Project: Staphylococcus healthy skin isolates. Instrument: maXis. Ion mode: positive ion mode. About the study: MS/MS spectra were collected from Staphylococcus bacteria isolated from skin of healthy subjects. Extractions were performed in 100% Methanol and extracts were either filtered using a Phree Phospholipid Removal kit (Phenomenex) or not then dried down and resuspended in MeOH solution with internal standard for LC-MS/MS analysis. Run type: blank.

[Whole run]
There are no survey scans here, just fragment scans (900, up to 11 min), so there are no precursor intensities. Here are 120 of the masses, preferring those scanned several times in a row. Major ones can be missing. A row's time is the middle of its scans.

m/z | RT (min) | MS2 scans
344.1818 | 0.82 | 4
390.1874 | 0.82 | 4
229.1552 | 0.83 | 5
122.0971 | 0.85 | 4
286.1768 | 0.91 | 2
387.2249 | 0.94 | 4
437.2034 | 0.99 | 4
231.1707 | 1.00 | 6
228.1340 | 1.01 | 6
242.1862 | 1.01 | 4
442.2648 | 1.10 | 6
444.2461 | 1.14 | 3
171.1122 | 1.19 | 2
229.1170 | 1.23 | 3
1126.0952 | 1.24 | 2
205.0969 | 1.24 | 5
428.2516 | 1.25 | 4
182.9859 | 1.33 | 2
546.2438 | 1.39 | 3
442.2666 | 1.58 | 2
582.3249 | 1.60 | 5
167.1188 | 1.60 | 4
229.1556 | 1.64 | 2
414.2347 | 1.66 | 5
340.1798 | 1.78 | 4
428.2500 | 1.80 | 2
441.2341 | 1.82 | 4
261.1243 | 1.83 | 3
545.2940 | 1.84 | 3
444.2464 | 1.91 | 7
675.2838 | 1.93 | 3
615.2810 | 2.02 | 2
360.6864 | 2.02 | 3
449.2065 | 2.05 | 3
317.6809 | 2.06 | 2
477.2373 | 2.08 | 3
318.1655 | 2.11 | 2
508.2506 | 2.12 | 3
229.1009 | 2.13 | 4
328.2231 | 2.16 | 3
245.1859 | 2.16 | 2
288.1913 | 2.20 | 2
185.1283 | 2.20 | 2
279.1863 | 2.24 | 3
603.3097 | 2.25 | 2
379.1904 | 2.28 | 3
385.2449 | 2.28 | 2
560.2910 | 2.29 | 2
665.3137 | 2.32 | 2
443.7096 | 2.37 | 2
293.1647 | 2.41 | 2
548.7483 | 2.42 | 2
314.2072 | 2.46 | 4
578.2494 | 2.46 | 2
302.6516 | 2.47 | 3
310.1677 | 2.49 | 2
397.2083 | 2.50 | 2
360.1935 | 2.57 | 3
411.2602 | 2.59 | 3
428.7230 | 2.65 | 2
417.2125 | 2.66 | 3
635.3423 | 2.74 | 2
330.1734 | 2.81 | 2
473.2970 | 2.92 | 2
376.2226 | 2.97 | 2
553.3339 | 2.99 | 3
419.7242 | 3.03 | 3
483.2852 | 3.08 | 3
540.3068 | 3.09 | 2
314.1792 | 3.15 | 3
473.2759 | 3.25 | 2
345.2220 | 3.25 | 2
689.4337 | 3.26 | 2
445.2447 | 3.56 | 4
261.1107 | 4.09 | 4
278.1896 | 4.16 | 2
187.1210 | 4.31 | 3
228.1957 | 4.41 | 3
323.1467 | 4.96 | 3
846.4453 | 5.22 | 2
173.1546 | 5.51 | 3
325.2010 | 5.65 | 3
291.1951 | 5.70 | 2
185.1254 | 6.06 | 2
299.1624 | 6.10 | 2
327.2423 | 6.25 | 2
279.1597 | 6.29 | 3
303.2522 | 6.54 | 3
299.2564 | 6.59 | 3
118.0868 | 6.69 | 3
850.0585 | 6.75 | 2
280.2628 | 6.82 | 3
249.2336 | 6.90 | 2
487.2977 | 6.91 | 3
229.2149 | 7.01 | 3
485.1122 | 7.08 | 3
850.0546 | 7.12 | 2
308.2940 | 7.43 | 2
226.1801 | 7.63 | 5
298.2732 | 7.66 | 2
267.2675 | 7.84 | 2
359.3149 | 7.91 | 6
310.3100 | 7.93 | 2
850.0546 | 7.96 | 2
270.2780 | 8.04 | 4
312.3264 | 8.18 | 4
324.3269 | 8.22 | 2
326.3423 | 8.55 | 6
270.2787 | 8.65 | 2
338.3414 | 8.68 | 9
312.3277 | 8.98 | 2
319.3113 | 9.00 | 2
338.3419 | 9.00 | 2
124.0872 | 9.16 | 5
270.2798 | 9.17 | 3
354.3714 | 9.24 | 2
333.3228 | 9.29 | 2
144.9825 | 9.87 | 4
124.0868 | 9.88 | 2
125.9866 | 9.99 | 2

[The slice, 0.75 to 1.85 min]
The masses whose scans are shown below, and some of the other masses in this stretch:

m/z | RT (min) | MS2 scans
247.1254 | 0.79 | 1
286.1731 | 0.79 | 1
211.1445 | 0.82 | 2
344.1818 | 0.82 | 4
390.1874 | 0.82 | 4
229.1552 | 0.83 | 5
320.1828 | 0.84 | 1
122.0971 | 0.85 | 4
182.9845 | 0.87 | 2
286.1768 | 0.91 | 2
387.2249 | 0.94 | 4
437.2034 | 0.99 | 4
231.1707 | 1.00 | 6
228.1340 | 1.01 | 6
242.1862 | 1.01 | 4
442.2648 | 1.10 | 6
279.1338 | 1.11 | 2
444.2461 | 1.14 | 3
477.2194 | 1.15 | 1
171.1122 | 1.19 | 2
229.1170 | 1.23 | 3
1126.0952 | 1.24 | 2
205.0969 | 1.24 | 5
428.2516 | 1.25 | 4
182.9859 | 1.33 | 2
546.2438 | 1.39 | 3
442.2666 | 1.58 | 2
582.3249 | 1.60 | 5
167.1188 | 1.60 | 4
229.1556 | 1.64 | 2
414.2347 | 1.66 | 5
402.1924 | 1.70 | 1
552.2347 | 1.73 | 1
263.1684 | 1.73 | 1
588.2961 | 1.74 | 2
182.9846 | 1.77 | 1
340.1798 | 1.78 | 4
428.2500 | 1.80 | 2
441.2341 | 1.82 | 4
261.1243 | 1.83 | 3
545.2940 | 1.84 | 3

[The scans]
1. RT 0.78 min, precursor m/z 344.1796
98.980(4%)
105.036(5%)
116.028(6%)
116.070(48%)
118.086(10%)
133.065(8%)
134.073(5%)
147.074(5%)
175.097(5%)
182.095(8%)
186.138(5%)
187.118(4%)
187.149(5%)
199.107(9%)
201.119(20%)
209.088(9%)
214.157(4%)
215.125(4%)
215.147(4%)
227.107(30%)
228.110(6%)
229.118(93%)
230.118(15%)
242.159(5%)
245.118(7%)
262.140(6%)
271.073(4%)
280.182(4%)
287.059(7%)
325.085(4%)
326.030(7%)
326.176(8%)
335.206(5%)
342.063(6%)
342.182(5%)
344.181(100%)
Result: [M+H]+ of C15H25N3O6; a weak lead is Val-Glu-Pro, CC(C)C(N)C(=O)NC(CCC(=O)O)C(=O)N1CCCC1C(=O)O or something close to it. Confidence 0.59. Class: Carboxylic acids and derivatives. A better scan would help confirm this.
Peak formulas, by exact mass:
  m/z 344.181 precursor
  m/z 262.140 C10H20N3O5+ loss of C5H6O
  m/z 230.118 C14H16NO2+
  m/z 229.118 C10H17N2O4+ loss of C5H9NO2
  m/z 199.107 C9H15N2O3+ loss of C6H11NO3
  m/z 187.149 C14H19+ loss of CH7N3O6
  m/z 182.095 C13H12N+
  m/z 175.097 C8H15O4+ loss of C7H11N3O2
  m/z 133.065 C9H9O+
  m/z 118.086 C5H12NO2+
  m/z 116.070 C5H10NO2+

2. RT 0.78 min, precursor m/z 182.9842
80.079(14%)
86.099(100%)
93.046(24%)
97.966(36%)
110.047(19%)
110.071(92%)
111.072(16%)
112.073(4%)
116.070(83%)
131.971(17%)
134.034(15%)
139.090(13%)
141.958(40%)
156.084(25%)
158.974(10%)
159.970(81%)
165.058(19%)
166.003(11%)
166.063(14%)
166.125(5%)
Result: Reads as inorganic or metal-containing ion. A better scan would help confirm this. Confidence 0.78.

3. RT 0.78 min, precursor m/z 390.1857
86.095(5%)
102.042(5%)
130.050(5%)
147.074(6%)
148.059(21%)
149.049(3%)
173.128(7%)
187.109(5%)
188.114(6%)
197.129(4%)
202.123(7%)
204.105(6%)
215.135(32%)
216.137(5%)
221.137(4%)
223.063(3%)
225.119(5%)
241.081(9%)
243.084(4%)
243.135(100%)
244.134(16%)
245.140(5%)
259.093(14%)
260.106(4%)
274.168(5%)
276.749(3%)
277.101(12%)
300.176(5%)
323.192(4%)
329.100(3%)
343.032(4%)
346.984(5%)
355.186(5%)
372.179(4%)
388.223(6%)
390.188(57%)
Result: Tentative composition C16H28N3O8+. A better scan would help confirm this. Confidence 0.73.
Peak formulas, by exact mass:
  m/z 390.188 precursor
  m/z 277.101 C10H17N2O7+ loss of C6H11NO
  m/z 259.093 C10H15N2O6+ loss of C6H13NO2
  m/z 244.134 C15H18NO2+
  m/z 243.135 C11H19N2O4+ loss of C5H9NO4
  m/z 241.081 C10H13N2O5+ loss of C6H15NO3
  m/z 202.123 C13H16NO+
  m/z 187.109 C8H15N2O3+
  m/z 173.128 C8H17N2O2+
  m/z 148.059 C5H10NO4+
  m/z 130.050 C5H8NO3+
  m/z 86.095 C5H12N+
Chance of each structure for C16H27N3O8 [M+H]+:
  Ile-Glu-Glu, CCC(C)C(N)C(=O)NC(CCC(=O)O)C(=O)NC(CCC(=O)O)C(=O)O (13%)
  Leu-Glu-Glu, CC(C)CC(N)C(=O)NC(CCC(=O)O)C(=O)NC(CCC(=O)O)C(=O)O (8%)
  none of these (79%)

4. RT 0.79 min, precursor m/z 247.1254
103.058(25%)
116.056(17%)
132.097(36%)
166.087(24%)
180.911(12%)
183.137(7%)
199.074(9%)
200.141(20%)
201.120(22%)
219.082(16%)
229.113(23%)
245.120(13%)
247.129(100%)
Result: Tentative composition C10H19N2O5+. A better scan would help confirm this.

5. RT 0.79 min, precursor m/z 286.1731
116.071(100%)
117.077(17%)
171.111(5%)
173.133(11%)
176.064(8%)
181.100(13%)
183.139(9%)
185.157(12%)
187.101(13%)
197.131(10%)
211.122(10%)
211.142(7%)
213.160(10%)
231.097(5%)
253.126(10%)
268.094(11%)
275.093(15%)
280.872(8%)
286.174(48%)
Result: Composition C13H24N3O4+; not identified further. A better scan would help confirm this.

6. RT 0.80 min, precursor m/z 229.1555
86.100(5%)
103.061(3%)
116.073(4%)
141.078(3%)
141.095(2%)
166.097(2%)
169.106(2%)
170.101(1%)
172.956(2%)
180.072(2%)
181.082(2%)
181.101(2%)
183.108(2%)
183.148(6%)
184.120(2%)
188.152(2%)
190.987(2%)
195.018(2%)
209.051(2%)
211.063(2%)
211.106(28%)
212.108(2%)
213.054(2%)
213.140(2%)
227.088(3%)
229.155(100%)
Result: Composition C11H21N2O3+; not identified further. A better scan would help confirm this.

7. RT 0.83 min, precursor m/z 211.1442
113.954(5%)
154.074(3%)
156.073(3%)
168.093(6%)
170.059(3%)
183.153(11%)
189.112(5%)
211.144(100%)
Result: Ion C11H19N2O2+, likely [M+H]+ of C11H18N2O2; structure open.

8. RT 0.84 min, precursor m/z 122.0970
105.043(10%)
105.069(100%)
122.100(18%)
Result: Composition C8H12N+; not identified further. Confidence 1.00.
Peak formulas, by exact mass:
  m/z 105.069 C8H9+ loss of NH3

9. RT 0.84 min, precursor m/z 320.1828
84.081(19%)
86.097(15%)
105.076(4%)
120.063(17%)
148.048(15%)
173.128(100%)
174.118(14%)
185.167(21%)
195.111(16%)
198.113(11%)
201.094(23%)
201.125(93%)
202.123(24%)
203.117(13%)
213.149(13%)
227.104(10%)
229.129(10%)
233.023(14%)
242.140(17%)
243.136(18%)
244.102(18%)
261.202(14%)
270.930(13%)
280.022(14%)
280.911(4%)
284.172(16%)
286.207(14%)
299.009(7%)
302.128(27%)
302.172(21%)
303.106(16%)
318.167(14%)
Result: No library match. No formula scored well. Precursor loses H2O to 302.172. Fragments with one fitting formula: 86.097 C5H12N+, 84.081 C5H10N+. Often a marker: 84.081 (lysine or pipecolate immonium); isomers are possible.

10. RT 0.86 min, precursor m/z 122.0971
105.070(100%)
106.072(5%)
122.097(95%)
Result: Composition C8H12N+; not identified further. Confidence 1.00. Class: Benzene and substituted derivatives.
Peak formulas, by exact mass:
  m/z 122.097 precursor
  m/z 105.070 C8H9+ loss of NH3

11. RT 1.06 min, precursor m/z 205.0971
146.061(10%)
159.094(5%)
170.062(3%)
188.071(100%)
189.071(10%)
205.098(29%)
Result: Level 2: Tryptophan | C11H12N2O2 | [M+H]+ | NC(Cc1c[nH]c2ccccc12)C(=O)O.
Peak formulas, by exact mass:
  m/z 205.098 precursor
  m/z 188.071 C11H10NO2+ loss of NH3
  m/z 170.062 C11H8NO+ loss of H2O + NH3
  m/z 146.061 C9H8NO+ loss of C2H5NO

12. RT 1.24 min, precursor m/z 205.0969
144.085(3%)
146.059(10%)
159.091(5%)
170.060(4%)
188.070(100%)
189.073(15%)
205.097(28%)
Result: Composition C11H13N2O2+; not identified further. Confidence 1.00.
Peak formulas, by exact mass:
  m/z 205.097 precursor
  m/z 188.070 C11H10NO2+ loss of NH3
  m/z 159.091 C10H11N2+ loss of CH2O2
  m/z 146.059 C9H8NO+ loss of C2H5NO

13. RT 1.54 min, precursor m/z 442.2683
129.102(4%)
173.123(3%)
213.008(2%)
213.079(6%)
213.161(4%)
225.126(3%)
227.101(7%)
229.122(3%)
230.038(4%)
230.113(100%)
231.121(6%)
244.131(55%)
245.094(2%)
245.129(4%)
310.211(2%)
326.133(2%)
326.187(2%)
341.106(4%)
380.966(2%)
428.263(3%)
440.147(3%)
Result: Ion C20H36N5O6+, likely [M+H]+ of C20H35N5O6; structure open. Confidence 0.92.
Peak formulas, by exact mass:
  m/z 244.131 C10H18N3O4+ loss of C10H18N2O2
  m/z 231.121 C11H19O5+
  m/z 230.113 C9H16N3O4+
Chance of each structure for C20H35N5O6 [M+H]+:
  CCC(C)C(N)C(=O)NC(C(=O)N1CCCC1C(=O)NC(CC(N)=O)C(=O)O)C(C)C (in silico) (8%)
  CC(C)CC(N)C(=O)NC(C(=O)N1CCCC1C(=O)NC(CC(N)=O)C(=O)O)C(C)C (in silico) (4%)
  none of these (88%)

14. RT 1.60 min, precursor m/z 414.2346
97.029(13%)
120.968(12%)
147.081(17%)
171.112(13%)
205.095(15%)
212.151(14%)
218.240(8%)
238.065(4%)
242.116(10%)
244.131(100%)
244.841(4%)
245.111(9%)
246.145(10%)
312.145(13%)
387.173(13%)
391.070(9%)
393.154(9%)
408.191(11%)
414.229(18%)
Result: Ion C18H32N5O6+, likely [M+H]+ of C18H31N5O6; structure open. A better scan would help confirm this. Confidence 0.93.
Peak formulas, by exact mass:
  m/z 246.145 C10H20N3O4+ loss of C8H12N2O2
  m/z 245.111 C10H17N2O5+ loss of C8H15N3O
  m/z 212.151 C9H18N5O+
  m/z 171.112 C8H15N2O2+
  m/z 147.081 C10H11O+
  m/z 97.029 C5H5O2+
Chance of each structure for C18H31N5O6 [M+H]+:
  CCC(C)C(NC(=O)CN)C(=O)N1CCCC1C(=O)NC(CCC(N)=O)C(=O)O (in silico) (14%)
  CC(C)CC(NC(=O)CN)C(=O)N1CCCC1C(=O)NC(CCC(N)=O)C(=O)O (in silico) (5%)
  none of these (81%)

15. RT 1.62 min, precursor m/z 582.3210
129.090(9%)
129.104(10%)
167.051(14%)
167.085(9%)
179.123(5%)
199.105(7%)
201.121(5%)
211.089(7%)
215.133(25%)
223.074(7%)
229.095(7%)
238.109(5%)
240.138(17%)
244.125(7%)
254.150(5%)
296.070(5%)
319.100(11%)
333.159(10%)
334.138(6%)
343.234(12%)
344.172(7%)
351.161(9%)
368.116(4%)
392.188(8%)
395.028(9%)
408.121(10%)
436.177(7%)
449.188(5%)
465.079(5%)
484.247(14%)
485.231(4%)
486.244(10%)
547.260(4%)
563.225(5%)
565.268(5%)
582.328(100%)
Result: Ion C26H44N7O8+, likely [M+H]+ of C26H43N7O8; structure open. Confidence 0.86. Class: Polypeptides. A better scan would help confirm this.
Peak formulas, by exact mass:
  m/z 582.328 precursor
  m/z 486.244 C23H32N7O5+
  m/z 485.231 C20H33N6O8+ loss of C6H11N
  m/z 484.247 C20H34N7O7+ loss of C6H10O
  m/z 449.188 C22H29N2O8+ loss of C4H15N5
  m/z 436.177 C19H26N5O7+ loss of C7H18N2O
  m/z 368.116 C14H18N5O7+
  m/z 351.161 C11H23N6O7+
  m/z 254.150 C12H20N3O3+
  m/z 244.125 C5H18N5O6+
  m/z 240.138 C16H18NO+
  m/z 167.085 C13H11+
  m/z 129.090 C7H13O2+
Chance of each structure for C26H43N7O8 [M+H]+:
  CC(C)C(NC(=O)C1CCCN1C(=O)C(CCCCN)NC(=O)C(CCC(N)=O)NC(=O)C1CCC(=O)N1)C(=O)O (in silico) (14%)
  none of these (86%)

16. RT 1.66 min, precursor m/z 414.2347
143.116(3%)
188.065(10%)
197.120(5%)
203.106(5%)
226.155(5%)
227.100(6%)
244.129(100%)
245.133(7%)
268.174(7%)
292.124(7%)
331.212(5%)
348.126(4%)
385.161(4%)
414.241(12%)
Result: Ion C18H32N5O6+, likely [M+H]+ of C18H31N5O6; structure open. Confidence 0.95. Class: Polypeptides.
Peak formulas, by exact mass:
  m/z 292.124 C9H18N5O6+ loss of C9H14
  m/z 244.129 C10H18N3O4+ loss of C8H14N2O2
  m/z 226.155 C11H20N3O2+ loss of C7H12N2O4
  m/z 203.106 C13H15O2+
  m/z 188.065 C6H10N3O4+
Chance of each structure for C18H31N5O6 [M+H]+:
  CCC(C)C(NC(=O)CN)C(=O)N1CCCC1C(=O)NC(CCC(N)=O)C(=O)O (in silico) (15%)
  CC(C)CC(NC(=O)CN)C(=O)N1CCCC1C(=O)NC(CCC(N)=O)C(=O)O (in silico) (6%)
  none of these (79%)

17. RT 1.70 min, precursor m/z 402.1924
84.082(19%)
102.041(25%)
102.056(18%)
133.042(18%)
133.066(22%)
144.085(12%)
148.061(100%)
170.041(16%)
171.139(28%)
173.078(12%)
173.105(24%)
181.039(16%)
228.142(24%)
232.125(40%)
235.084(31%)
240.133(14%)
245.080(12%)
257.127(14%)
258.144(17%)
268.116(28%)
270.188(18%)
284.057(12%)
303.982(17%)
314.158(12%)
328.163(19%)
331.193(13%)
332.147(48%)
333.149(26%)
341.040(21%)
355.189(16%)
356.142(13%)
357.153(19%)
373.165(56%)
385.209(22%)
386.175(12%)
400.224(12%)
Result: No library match. No formula scored well. Fragments with one fitting formula: 102.056 C4H8NO2+, 84.082 C5H10N+. Often a marker: 84.082 (lysine or pipecolate immonium); isomers are possible.

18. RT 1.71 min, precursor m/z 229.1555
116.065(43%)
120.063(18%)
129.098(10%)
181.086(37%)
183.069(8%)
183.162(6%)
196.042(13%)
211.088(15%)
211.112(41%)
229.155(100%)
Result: Composition C11H21N2O3+; not identified further. A better scan would help confirm this. Some main peaks are unassigned, so the spectrum may be mixed.

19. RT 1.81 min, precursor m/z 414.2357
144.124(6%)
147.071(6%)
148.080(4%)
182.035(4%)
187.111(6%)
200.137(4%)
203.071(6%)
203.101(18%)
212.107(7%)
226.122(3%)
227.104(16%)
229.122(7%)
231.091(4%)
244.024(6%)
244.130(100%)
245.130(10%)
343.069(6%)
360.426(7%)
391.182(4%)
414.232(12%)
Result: Ion C18H32N5O6+, likely [M+H]+ of C18H31N5O6; structure open. Confidence 0.94.
Peak formulas, by exact mass:
  m/z 414.232 precursor
  m/z 229.122 C15H17O2+
  m/z 212.107 C14H14NO+
  m/z 203.071 C12H11O3+
  m/z 200.137 C9H18N3O2+
  m/z 187.111 C13H15O+
  m/z 144.124 C5H14N5+
Chance of each structure for C18H31N5O6 [M+H]+:
  CC(N)C(=O)NC(C(=O)N1CCCC1C(=O)NC(CCC(N)=O)C(=O)O)C(C)C (in silico) (6%)
  CCC(C)C(NC(=O)CN)C(=O)N1CCCC1C(=O)NC(CCC(N)=O)C(=O)O (in silico) (6%)
  CC(C)CC(NC(=O)CN)C(=O)N1CCCC1C(=O)NC(CCC(N)=O)C(=O)O (in silico) (4%)
  none of these (84%)

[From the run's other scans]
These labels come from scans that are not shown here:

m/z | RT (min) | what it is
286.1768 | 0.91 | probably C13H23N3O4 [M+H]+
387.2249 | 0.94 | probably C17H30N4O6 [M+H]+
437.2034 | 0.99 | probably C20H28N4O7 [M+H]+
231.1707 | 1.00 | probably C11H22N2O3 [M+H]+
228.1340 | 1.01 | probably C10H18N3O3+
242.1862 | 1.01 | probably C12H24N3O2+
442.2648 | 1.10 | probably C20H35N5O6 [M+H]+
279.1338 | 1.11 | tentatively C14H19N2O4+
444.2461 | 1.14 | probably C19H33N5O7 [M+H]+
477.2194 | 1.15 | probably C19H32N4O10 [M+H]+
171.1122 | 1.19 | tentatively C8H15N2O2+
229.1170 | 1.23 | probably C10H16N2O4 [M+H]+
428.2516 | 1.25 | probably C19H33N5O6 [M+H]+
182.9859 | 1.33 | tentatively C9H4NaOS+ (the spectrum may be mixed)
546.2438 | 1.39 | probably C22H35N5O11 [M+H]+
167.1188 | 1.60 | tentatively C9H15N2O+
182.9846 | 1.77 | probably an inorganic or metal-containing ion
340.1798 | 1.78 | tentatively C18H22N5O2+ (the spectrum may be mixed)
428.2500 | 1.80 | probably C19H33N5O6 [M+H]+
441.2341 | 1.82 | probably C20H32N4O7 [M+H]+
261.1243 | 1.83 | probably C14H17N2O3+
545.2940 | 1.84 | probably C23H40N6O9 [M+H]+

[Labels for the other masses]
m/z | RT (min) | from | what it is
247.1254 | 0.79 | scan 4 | tentatively C10H19N2O5+
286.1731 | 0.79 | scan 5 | probably C13H24N3O4+
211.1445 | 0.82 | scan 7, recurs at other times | probably C11H18N2O2 [M+H]+ (perhaps background, or a peak's tail)
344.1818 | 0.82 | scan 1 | tentatively Val-Glu-Pro or an isomer, C15H25N3O6 [M+H]+
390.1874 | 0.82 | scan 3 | tentatively C16H28N3O8+
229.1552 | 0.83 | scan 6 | probably C11H21N2O3+
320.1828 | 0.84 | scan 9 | unlabelled
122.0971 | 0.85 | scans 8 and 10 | C8H12N+
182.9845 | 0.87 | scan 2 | probably an inorganic or metal-containing ion
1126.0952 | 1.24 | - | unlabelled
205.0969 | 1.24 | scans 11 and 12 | putatively Tryptophan, C11H12N2O2 [M+H]+
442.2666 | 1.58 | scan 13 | probably C20H35N5O6 [M+H]+
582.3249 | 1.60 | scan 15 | probably C26H43N7O8 [M+H]+
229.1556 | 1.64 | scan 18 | probably C11H21N2O3+ (the spectrum may be mixed)
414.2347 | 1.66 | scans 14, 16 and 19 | probably C18H31N5O6 [M+H]+
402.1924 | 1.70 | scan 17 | unlabelled
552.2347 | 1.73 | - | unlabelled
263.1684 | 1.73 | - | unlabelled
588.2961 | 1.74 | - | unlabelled